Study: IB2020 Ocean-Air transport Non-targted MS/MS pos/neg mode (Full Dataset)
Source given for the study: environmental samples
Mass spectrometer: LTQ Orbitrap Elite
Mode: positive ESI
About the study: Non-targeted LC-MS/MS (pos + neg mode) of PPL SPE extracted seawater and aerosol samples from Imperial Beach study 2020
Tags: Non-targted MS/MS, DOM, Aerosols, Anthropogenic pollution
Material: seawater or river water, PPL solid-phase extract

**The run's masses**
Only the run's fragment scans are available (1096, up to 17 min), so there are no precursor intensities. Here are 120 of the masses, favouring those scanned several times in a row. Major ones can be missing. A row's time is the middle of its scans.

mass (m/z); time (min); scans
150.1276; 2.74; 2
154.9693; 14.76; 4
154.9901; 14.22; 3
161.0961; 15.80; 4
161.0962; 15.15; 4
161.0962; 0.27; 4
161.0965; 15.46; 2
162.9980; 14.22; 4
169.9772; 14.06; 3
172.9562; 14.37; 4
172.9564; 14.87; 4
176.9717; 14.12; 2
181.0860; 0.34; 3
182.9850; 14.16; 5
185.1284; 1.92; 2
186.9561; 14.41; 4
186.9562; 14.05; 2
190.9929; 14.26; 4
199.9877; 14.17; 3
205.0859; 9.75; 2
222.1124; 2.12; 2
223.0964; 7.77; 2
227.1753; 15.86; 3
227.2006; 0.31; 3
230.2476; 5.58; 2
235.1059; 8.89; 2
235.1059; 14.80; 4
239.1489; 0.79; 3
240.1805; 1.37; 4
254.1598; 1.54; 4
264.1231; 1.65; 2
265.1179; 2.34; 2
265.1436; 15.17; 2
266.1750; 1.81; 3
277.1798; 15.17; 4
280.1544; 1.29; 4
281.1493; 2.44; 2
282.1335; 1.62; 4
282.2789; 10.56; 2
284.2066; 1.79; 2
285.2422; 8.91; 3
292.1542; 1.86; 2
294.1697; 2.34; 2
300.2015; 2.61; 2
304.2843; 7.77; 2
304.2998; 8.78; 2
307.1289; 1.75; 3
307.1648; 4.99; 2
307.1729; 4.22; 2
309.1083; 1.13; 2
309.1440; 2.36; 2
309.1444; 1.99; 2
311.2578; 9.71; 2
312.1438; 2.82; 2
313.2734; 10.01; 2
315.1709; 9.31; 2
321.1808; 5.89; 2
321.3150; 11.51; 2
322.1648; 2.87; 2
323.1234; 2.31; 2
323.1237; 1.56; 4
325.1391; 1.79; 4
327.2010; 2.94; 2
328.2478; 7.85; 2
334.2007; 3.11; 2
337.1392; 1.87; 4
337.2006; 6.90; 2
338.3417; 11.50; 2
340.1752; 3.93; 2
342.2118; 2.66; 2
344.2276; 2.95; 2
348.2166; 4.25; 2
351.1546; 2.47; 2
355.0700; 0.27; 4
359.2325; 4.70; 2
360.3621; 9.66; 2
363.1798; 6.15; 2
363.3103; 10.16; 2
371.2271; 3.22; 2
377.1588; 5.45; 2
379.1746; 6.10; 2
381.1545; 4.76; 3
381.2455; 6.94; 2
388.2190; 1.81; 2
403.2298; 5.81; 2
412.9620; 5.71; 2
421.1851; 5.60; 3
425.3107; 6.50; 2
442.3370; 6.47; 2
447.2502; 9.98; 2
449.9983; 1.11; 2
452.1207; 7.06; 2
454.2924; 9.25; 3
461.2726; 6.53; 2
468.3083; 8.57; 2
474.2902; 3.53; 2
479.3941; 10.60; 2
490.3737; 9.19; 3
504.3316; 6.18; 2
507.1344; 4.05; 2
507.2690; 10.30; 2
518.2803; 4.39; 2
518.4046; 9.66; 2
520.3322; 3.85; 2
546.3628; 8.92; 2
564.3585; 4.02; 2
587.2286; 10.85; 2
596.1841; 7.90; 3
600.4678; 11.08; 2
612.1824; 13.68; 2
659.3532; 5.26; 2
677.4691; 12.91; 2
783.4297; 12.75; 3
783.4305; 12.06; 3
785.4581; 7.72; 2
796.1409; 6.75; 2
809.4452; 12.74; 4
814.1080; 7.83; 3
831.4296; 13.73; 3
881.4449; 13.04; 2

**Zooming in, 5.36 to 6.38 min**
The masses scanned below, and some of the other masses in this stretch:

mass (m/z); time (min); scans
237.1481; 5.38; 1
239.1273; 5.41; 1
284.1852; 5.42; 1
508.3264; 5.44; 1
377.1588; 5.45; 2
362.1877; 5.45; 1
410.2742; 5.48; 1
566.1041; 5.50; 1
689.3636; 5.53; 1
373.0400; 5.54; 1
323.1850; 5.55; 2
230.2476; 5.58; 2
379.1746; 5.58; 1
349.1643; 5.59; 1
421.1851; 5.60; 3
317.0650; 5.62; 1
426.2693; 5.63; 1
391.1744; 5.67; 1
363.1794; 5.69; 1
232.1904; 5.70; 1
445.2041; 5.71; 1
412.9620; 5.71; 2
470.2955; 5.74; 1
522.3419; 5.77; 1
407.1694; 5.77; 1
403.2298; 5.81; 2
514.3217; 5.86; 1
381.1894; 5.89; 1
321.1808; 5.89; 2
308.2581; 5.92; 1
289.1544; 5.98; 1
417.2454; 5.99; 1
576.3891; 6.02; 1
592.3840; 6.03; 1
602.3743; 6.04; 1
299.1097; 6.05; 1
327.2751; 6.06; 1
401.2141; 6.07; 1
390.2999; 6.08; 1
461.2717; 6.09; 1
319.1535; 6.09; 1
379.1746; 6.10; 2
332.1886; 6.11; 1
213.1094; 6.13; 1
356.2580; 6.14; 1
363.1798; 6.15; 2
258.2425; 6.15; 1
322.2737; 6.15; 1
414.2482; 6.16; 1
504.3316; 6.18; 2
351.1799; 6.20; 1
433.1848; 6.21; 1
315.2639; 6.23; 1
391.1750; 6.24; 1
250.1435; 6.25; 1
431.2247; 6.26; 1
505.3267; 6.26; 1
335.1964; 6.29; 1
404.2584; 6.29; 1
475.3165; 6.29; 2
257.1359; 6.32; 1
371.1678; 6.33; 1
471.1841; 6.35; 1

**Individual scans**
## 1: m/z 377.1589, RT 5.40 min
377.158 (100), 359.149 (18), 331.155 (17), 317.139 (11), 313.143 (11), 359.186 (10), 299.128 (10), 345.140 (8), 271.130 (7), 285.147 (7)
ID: Composition C20H25O7+; not identified further. A better scan would help confirm this.

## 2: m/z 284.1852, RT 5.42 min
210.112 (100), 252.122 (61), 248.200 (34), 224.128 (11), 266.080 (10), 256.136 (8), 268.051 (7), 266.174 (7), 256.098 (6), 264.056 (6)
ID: Best ion formula, uncertain: C15H26NO4+.
Assigned peaks: 266.174: C15H24NO3+ loss of H2O; 224.128: C12H18NO3+ loss of C3H8O; 210.112: C11H16NO3+ loss of C4H10O

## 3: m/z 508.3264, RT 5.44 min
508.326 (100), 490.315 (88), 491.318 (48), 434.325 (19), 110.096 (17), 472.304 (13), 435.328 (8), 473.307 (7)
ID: C28H46NO7+; most likely C28H45NO7 as [M+H]+. No structure assigned.
Assigned peaks: 508.326: precursor; 490.315: C28H44NO6+ loss of H2O; 472.304: C28H42NO5+ loss of 2 H2O; 434.325: C26H44NO4+ loss of C2H2O3; 110.096: C7H12N+

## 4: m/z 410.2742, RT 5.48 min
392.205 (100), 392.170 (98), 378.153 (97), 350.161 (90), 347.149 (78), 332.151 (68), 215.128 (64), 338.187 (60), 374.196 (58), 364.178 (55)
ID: Best ion formula, uncertain: C19H40NO8+. A better scan would help confirm this.

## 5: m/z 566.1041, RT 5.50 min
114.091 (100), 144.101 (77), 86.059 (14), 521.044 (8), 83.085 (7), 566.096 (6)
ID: Low-mass fragments fit 144.101 C7H14NO2+, 114.091 C6H12NO+, 86.059 C4H8NO+, 83.085 C6H11+.

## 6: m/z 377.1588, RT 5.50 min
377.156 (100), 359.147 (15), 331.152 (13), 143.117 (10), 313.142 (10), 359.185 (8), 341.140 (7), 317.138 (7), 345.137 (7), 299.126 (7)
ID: Neutral losses: H2O to 359.147, CH2O2 to 331.152, CH2O2 + H2O to 313.142. Low-mass fragments fit 143.117 C7H15N2O+.

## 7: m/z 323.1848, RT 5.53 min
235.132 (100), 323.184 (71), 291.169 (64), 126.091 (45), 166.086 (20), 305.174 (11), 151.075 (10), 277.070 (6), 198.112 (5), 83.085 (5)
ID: Best ion formula, uncertain: C18H27O5+. A better scan would help confirm this.

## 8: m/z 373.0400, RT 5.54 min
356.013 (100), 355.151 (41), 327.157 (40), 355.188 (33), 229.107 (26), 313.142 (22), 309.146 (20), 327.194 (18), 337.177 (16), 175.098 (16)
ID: Neutral losses: NH3 to 356.013.

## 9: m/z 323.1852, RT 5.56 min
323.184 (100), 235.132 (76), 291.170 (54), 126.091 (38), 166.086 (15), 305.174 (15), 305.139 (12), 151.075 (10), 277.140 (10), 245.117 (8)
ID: Best ion formula, uncertain: C18H27O5+. A better scan would help confirm this.

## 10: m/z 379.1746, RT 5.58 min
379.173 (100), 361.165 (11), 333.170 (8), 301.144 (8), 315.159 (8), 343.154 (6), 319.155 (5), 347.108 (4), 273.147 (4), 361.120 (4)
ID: C20H27O7+; most likely C20H26O7 as [M+H]+. No structure assigned.

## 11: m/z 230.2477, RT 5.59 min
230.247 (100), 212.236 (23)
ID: C14H32NO+; most likely C14H31NO as [M+H]+. No structure assigned.
Chance of each structure for C14H31NO [M+H]+: 14-aminotetradecan-1-ol, NCCCCCCCCCCCCCCO: 28%; 12-(dimethylamino)dodecan-6-ol, CCCCCC(O)CCCCCCN(C)C: 13%; 1-(dimethylamino)dodecan-2-ol, CCCCCCCCCCC(O)CN(C)C: 4%; not listed: 55%
Assigned peaks: 230.247: precursor; 212.236: C14H30N+ loss of H2O

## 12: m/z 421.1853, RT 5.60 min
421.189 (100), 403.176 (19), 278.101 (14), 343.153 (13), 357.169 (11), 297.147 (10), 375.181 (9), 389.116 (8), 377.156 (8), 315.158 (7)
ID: Neutral losses: CH2O2 + H2O to 357.169.

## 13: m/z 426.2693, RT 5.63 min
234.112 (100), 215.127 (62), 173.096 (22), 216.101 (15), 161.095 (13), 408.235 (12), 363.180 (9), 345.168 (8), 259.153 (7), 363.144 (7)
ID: Best ion formula, uncertain: C19H40NO9+. A better scan would help confirm this.
Assigned peaks: 234.112: C13H16NO3+; 216.101: C13H14NO2+; 215.127: C11H19O4+; 173.096: C12H13O+; 161.095: C11H13O+

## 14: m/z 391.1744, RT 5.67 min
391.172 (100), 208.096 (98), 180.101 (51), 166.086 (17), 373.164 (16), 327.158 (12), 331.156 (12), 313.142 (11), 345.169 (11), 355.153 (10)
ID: Composition C21H27O7+; not identified further. A better scan would help confirm this.

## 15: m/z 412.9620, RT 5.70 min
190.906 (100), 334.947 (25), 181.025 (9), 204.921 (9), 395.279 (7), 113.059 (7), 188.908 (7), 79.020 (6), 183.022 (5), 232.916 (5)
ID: Reads as inorganic or metal-containing ion.

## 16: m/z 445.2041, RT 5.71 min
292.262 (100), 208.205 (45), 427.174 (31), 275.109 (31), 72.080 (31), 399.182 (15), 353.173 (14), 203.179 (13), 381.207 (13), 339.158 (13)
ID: Low-mass fragments fit 72.080 C4H10N+.

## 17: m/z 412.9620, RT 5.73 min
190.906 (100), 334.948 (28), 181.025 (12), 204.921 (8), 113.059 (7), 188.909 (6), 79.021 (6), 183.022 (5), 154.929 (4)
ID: Reads as inorganic or metal-containing ion.

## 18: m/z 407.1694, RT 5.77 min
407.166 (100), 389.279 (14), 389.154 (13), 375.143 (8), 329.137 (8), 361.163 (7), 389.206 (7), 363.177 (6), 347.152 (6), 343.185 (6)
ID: Composition C21H27O8+; not identified further.
Assigned peaks: 407.166: precursor; 375.143: C20H23O7+ loss of CH4O; 361.163: C20H25O6+ loss of CH2O2; 329.137: C19H21O5+ loss of C2H6O3

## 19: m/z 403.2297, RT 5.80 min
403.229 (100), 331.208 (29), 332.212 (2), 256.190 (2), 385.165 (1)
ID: Composition C18H36NaO8+; not identified further. A better scan would help confirm this.
Assigned peaks: 403.229: precursor; 331.208: C15H32NaO6+ loss of C3H4O2

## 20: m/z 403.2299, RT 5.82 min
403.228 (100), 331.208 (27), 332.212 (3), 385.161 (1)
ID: Composition C18H36NaO8+; not identified further. A better scan would help confirm this.
Assigned peaks: 403.228: precursor; 331.208: C15H32NaO6+ loss of C3H4O2

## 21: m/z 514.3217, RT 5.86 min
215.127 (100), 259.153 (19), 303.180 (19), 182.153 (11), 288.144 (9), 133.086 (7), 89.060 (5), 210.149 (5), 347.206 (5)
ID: C23H48NO11+; most likely C23H44O11 as [M+NH4]+. No structure assigned.
Chance of each structure for C23H44O11 [M+NH4]+: O=C(O)CCCCCCCC(=O)OCCOCCOCCOCCOCCOCCOCCO (in silico): 15%; O=C(CCCCCCCC(=O)OCCOCCOCCOCCO)OCCOCCOCCO (in silico): 7%; not listed: 78%
Assigned peaks: 259.153: C13H23O5+; 215.127: C11H19O4+; 182.153: C11H20NO+; 133.086: C6H13O3+; 89.060: C4H9O2+

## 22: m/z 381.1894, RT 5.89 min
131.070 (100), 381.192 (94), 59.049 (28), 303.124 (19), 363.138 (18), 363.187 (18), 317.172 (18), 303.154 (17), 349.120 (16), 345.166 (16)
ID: Neutral losses: 2 H2O to 345.166, CH2O2 + H2O to 317.172. Low-mass fragments fit 131.070 C6H11O3+, 59.049 C3H7O+.

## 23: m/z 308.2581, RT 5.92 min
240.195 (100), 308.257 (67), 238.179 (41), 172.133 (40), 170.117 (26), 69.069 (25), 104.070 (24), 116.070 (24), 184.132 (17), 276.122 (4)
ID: Best ion formula, uncertain: C19H34NO2+.
Assigned peaks: 308.257: precursor; 240.195: C14H26NO2+ loss of C5H8; 238.179: C14H24NO2+ loss of C5H10; 184.132: C10H18NO2+; 172.133: C9H18NO2+; 170.117: C9H16NO2+; 116.070: C5H10NO2+; 104.070: C4H10NO2+; 69.069: C5H9+

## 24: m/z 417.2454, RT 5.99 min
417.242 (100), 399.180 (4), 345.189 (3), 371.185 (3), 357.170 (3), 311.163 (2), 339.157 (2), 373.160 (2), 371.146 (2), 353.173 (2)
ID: Composition C19H38NaO8+; not identified further. This ion alone may not settle the call.

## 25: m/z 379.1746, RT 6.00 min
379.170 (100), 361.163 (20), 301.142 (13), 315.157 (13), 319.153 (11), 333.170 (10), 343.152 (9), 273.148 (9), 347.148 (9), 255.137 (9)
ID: Neutral losses: H2O to 361.163, 2 H2O to 343.152, C2H4O2 to 319.153, CH2O2 + H2O to 315.157.

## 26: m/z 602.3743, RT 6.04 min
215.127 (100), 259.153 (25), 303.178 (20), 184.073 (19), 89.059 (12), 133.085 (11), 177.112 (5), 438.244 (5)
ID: C27H56NO13+; most likely C27H52O13 as [M+NH4]+. No structure assigned.
Chance of each structure for C27H52O13 [M+NH4]+: O=C(O)CCCCCCCC(=O)OCCOCCOCCOCCOCCOCCOCCOCCOCCO (in silico): 15%; C#CCOCCOCCOCCOCCOCCOCCOCCOCCOCCOCCOCCOCCO: 11%; not listed: 74%
Assigned peaks: 303.178: C15H27O6+; 259.153: C13H23O5+; 215.127: C11H19O4+; 177.112: C8H17O4+; 133.085: C6H13O3+; 89.059: C4H9O2+

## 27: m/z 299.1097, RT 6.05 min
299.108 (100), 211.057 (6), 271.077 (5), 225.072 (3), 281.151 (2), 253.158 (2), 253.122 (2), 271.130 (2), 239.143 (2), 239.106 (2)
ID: Composition C12H20NaO7+; not identified further. A better scan would help confirm this.

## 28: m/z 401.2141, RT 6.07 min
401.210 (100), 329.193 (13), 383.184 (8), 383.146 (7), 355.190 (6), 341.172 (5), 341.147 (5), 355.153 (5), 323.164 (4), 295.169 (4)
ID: Not annotated.

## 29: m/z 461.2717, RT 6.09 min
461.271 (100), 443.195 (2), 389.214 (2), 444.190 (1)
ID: Composition C21H42NaO9+; not identified further. This ion alone may not settle the call.

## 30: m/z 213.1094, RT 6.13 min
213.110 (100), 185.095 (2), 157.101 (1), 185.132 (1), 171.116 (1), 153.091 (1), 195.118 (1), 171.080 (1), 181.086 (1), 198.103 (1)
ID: Composition C9H18NaO4+; not identified further. This ion alone may not settle the call.

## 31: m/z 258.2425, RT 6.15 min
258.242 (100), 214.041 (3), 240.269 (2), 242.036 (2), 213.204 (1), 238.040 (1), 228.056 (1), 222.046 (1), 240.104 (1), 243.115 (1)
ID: Best ion formula, uncertain: C15H32NO2+. A better scan would help confirm this.

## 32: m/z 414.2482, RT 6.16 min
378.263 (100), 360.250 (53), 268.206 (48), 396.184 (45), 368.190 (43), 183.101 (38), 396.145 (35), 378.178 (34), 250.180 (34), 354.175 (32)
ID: Best ion formula, uncertain: C21H36NO7+. A better scan would help confirm this.

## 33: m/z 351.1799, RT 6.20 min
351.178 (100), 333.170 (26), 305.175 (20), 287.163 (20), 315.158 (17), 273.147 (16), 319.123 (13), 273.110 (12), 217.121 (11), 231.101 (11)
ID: Composition C19H27O6+; not identified further.
Assigned peaks: 351.178: precursor; 315.158: C19H23O4+ loss of 2 H2O; 287.163: C18H23O3+ loss of CH2O2 + H2O; 273.147: C17H21O3+ loss of C2H6O3; 231.101: C14H15O3+; 217.121: C14H17O2+

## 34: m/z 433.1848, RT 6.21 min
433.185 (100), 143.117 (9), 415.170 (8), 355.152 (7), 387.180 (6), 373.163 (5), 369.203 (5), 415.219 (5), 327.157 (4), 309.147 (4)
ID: Composition C23H29O8+; not identified further.

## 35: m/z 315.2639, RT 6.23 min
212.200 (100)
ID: [M+H]+ of C17H34N2O3, probably 2-[3-(decanoylamino)propyl-dimethylazaniumyl]acetate, CCCCCCCCCC(=O)NCCC[N+](C)(C)CC(=O)[O-].
Chance of each structure for C17H34N2O3 [M+H]+: 2-[3-(decanoylamino)propyl-dimethylazaniumyl]acetate, CCCCCCCCCC(=O)NCCC[N+](C)(C)CC(=O)[O-]: 72%; not listed: 28%
Assigned peaks: 212.200: C13H26NO+ (piece *CCCNC(=O)CCCCCCCCC)

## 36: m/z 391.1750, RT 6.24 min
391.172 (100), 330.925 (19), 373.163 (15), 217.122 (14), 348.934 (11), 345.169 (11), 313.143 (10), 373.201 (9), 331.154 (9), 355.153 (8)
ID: C21H27O7+; most likely C21H26O7 as [M+H]+. No structure assigned.
Chance of each structure for C21H26O7 [M+H]+: Salvinorin B, COC(=O)C1CC(O)C(=O)C2C1(C)CCC1C(=O)OC(c3ccoc3)CC12C: 24%; not listed: 76%
Assigned peaks: 391.172: precursor; 373.163: C21H25O6+ loss of H2O; 355.153: C21H23O5+ loss of 2 H2O; 345.169: C20H25O5+ loss of CH2O2; 313.143: C19H21O4+ loss of C2H6O3; 217.122: C14H17O2+

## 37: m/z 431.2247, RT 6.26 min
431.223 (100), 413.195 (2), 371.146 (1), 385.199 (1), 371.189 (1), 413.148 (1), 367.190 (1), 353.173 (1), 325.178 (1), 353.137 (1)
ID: Best ion formula, uncertain: C19H36NaO9+. This ion alone may not settle the call.

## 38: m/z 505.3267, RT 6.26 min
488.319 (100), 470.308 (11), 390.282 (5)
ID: Composition C28H45N2O6+; not identified further. A better scan would help confirm this. Some main peaks are unassigned, so the spectrum may be mixed.

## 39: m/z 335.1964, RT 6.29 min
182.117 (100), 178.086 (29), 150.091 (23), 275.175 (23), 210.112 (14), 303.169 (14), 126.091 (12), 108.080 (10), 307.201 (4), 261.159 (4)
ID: C18H27N2O4+; most likely C18H26N2O4 as [M+H]+. No structure assigned.
Assigned peaks: 307.201: C17H27N2O3+ loss of CO; 303.169: C17H23N2O3+ loss of CH4O; 275.175: C16H23N2O2+ loss of C2H4O2; 261.159: C15H21N2O2+ loss of C3H6O2; 210.112: C11H16NO3+; 182.117: C10H16NO2+; 178.086: C10H12NO2+; 150.091: C9H12NO+; 126.091: C7H12NO+; 108.080: C7H10N+

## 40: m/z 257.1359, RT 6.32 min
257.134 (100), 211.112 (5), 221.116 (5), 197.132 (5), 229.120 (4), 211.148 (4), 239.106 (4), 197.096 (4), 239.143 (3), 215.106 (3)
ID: Composition C11H22NaO5+; not identified further. This ion alone may not settle the call.

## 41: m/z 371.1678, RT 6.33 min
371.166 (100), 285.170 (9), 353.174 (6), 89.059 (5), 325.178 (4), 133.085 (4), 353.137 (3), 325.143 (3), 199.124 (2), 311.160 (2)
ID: Low-mass fragments fit 133.085 C6H13O3+, 89.059 C4H9O2+.

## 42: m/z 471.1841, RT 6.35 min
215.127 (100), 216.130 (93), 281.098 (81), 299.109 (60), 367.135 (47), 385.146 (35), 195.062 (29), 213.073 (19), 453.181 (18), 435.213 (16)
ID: [M+Na]+ of C20H32O11; best candidate, uncertain: CC(O)CC(=O)OC(C)CC(=O)OC(C)CC(=O)OC(C)CC(=O)OC(C)CC(=O)O. Class: Carboxylic acids and derivatives. A better scan would help confirm this.
Chance of each structure for C20H32O11 [M+Na]+: CC(O)CC(=O)OC(C)CC(=O)OC(C)CC(=O)OC(C)CC(=O)OC(C)CC(=O)O: 69%; not listed: 31%
Assigned peaks: 385.146: C16H26NaO9+ loss of C4H6O2; 367.135: C16H24NaO8+; 299.109: C12H20NaO7+; 281.098: C12H18NaO6+; 215.127: C11H19O4+; 213.073: C8H14NaO5+; 195.062: C8H12NaO4+

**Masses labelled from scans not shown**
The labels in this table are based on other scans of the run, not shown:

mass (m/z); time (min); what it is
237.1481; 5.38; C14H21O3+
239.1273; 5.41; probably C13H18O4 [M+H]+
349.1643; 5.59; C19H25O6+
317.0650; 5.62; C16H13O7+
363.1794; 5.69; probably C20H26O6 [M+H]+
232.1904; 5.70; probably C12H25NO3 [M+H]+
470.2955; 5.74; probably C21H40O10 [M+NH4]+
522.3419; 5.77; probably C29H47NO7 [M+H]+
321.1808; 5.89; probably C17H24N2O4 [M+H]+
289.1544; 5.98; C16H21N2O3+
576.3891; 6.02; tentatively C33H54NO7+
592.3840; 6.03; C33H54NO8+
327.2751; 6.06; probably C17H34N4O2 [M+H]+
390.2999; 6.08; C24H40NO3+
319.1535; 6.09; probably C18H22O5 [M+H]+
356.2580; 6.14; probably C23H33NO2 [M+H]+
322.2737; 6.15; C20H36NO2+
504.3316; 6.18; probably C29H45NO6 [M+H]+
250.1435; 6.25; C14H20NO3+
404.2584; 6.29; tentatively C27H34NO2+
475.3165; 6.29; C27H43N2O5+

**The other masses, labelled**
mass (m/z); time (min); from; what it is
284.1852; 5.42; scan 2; tentatively C15H26NO4+
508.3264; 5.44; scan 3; probably C28H45NO7 [M+H]+
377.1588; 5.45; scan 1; probably C20H25O7+
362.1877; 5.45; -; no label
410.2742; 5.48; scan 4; tentatively C19H40NO8+
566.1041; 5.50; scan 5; no label
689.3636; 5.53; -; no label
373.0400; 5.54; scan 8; no label
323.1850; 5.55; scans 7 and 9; tentatively C18H27O5+
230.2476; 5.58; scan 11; probably C14H31NO [M+H]+
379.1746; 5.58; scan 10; probably C20H26O7 [M+H]+
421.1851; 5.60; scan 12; no label
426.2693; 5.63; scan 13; tentatively C19H40NO9+
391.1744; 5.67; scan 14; probably C21H27O7+
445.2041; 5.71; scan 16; no label
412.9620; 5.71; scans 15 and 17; probably an inorganic or metal-containing ion
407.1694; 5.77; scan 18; C21H27O8+
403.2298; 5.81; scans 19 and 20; probably C18H36NaO8+
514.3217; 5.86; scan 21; probably C23H44O11 [M+NH4]+
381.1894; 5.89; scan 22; no label
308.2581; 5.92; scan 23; tentatively C19H34NO2+
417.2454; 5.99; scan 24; probably C19H38NaO8+
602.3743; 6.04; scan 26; probably C27H52O13 [M+NH4]+
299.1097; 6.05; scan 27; probably C12H20NaO7+
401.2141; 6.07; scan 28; no label
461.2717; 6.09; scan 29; probably C21H42NaO9+
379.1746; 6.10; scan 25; no label
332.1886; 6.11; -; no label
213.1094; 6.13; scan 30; probably C9H18NaO4+
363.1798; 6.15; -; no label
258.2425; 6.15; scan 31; tentatively C15H32NO2+
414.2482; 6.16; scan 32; tentatively C21H36NO7+
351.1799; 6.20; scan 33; C19H27O6+
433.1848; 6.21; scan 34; probably C23H29O8+
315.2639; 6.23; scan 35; likely 2-[3-(decanoylamino)propyl-dimethylazaniumyl]acetate, C17H34N2O3 [M+H]+, usually a lab contaminant
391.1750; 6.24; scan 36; probably C21H26O7 [M+H]+
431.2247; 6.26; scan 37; tentatively C19H36NaO9+
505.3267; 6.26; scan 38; probably C28H45N2O6+ (the spectrum may be mixed)
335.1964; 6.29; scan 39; probably C18H26N2O4 [M+H]+
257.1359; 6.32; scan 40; probably C11H22NaO5+
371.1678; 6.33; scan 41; no label
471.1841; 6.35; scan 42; tentatively CC(O)CC(=O)OC(C)CC(=O)OC(C)CC(=O)OC(C)CC(=O)OC(C)CC(=O)O, C20H32O11 [M+Na]+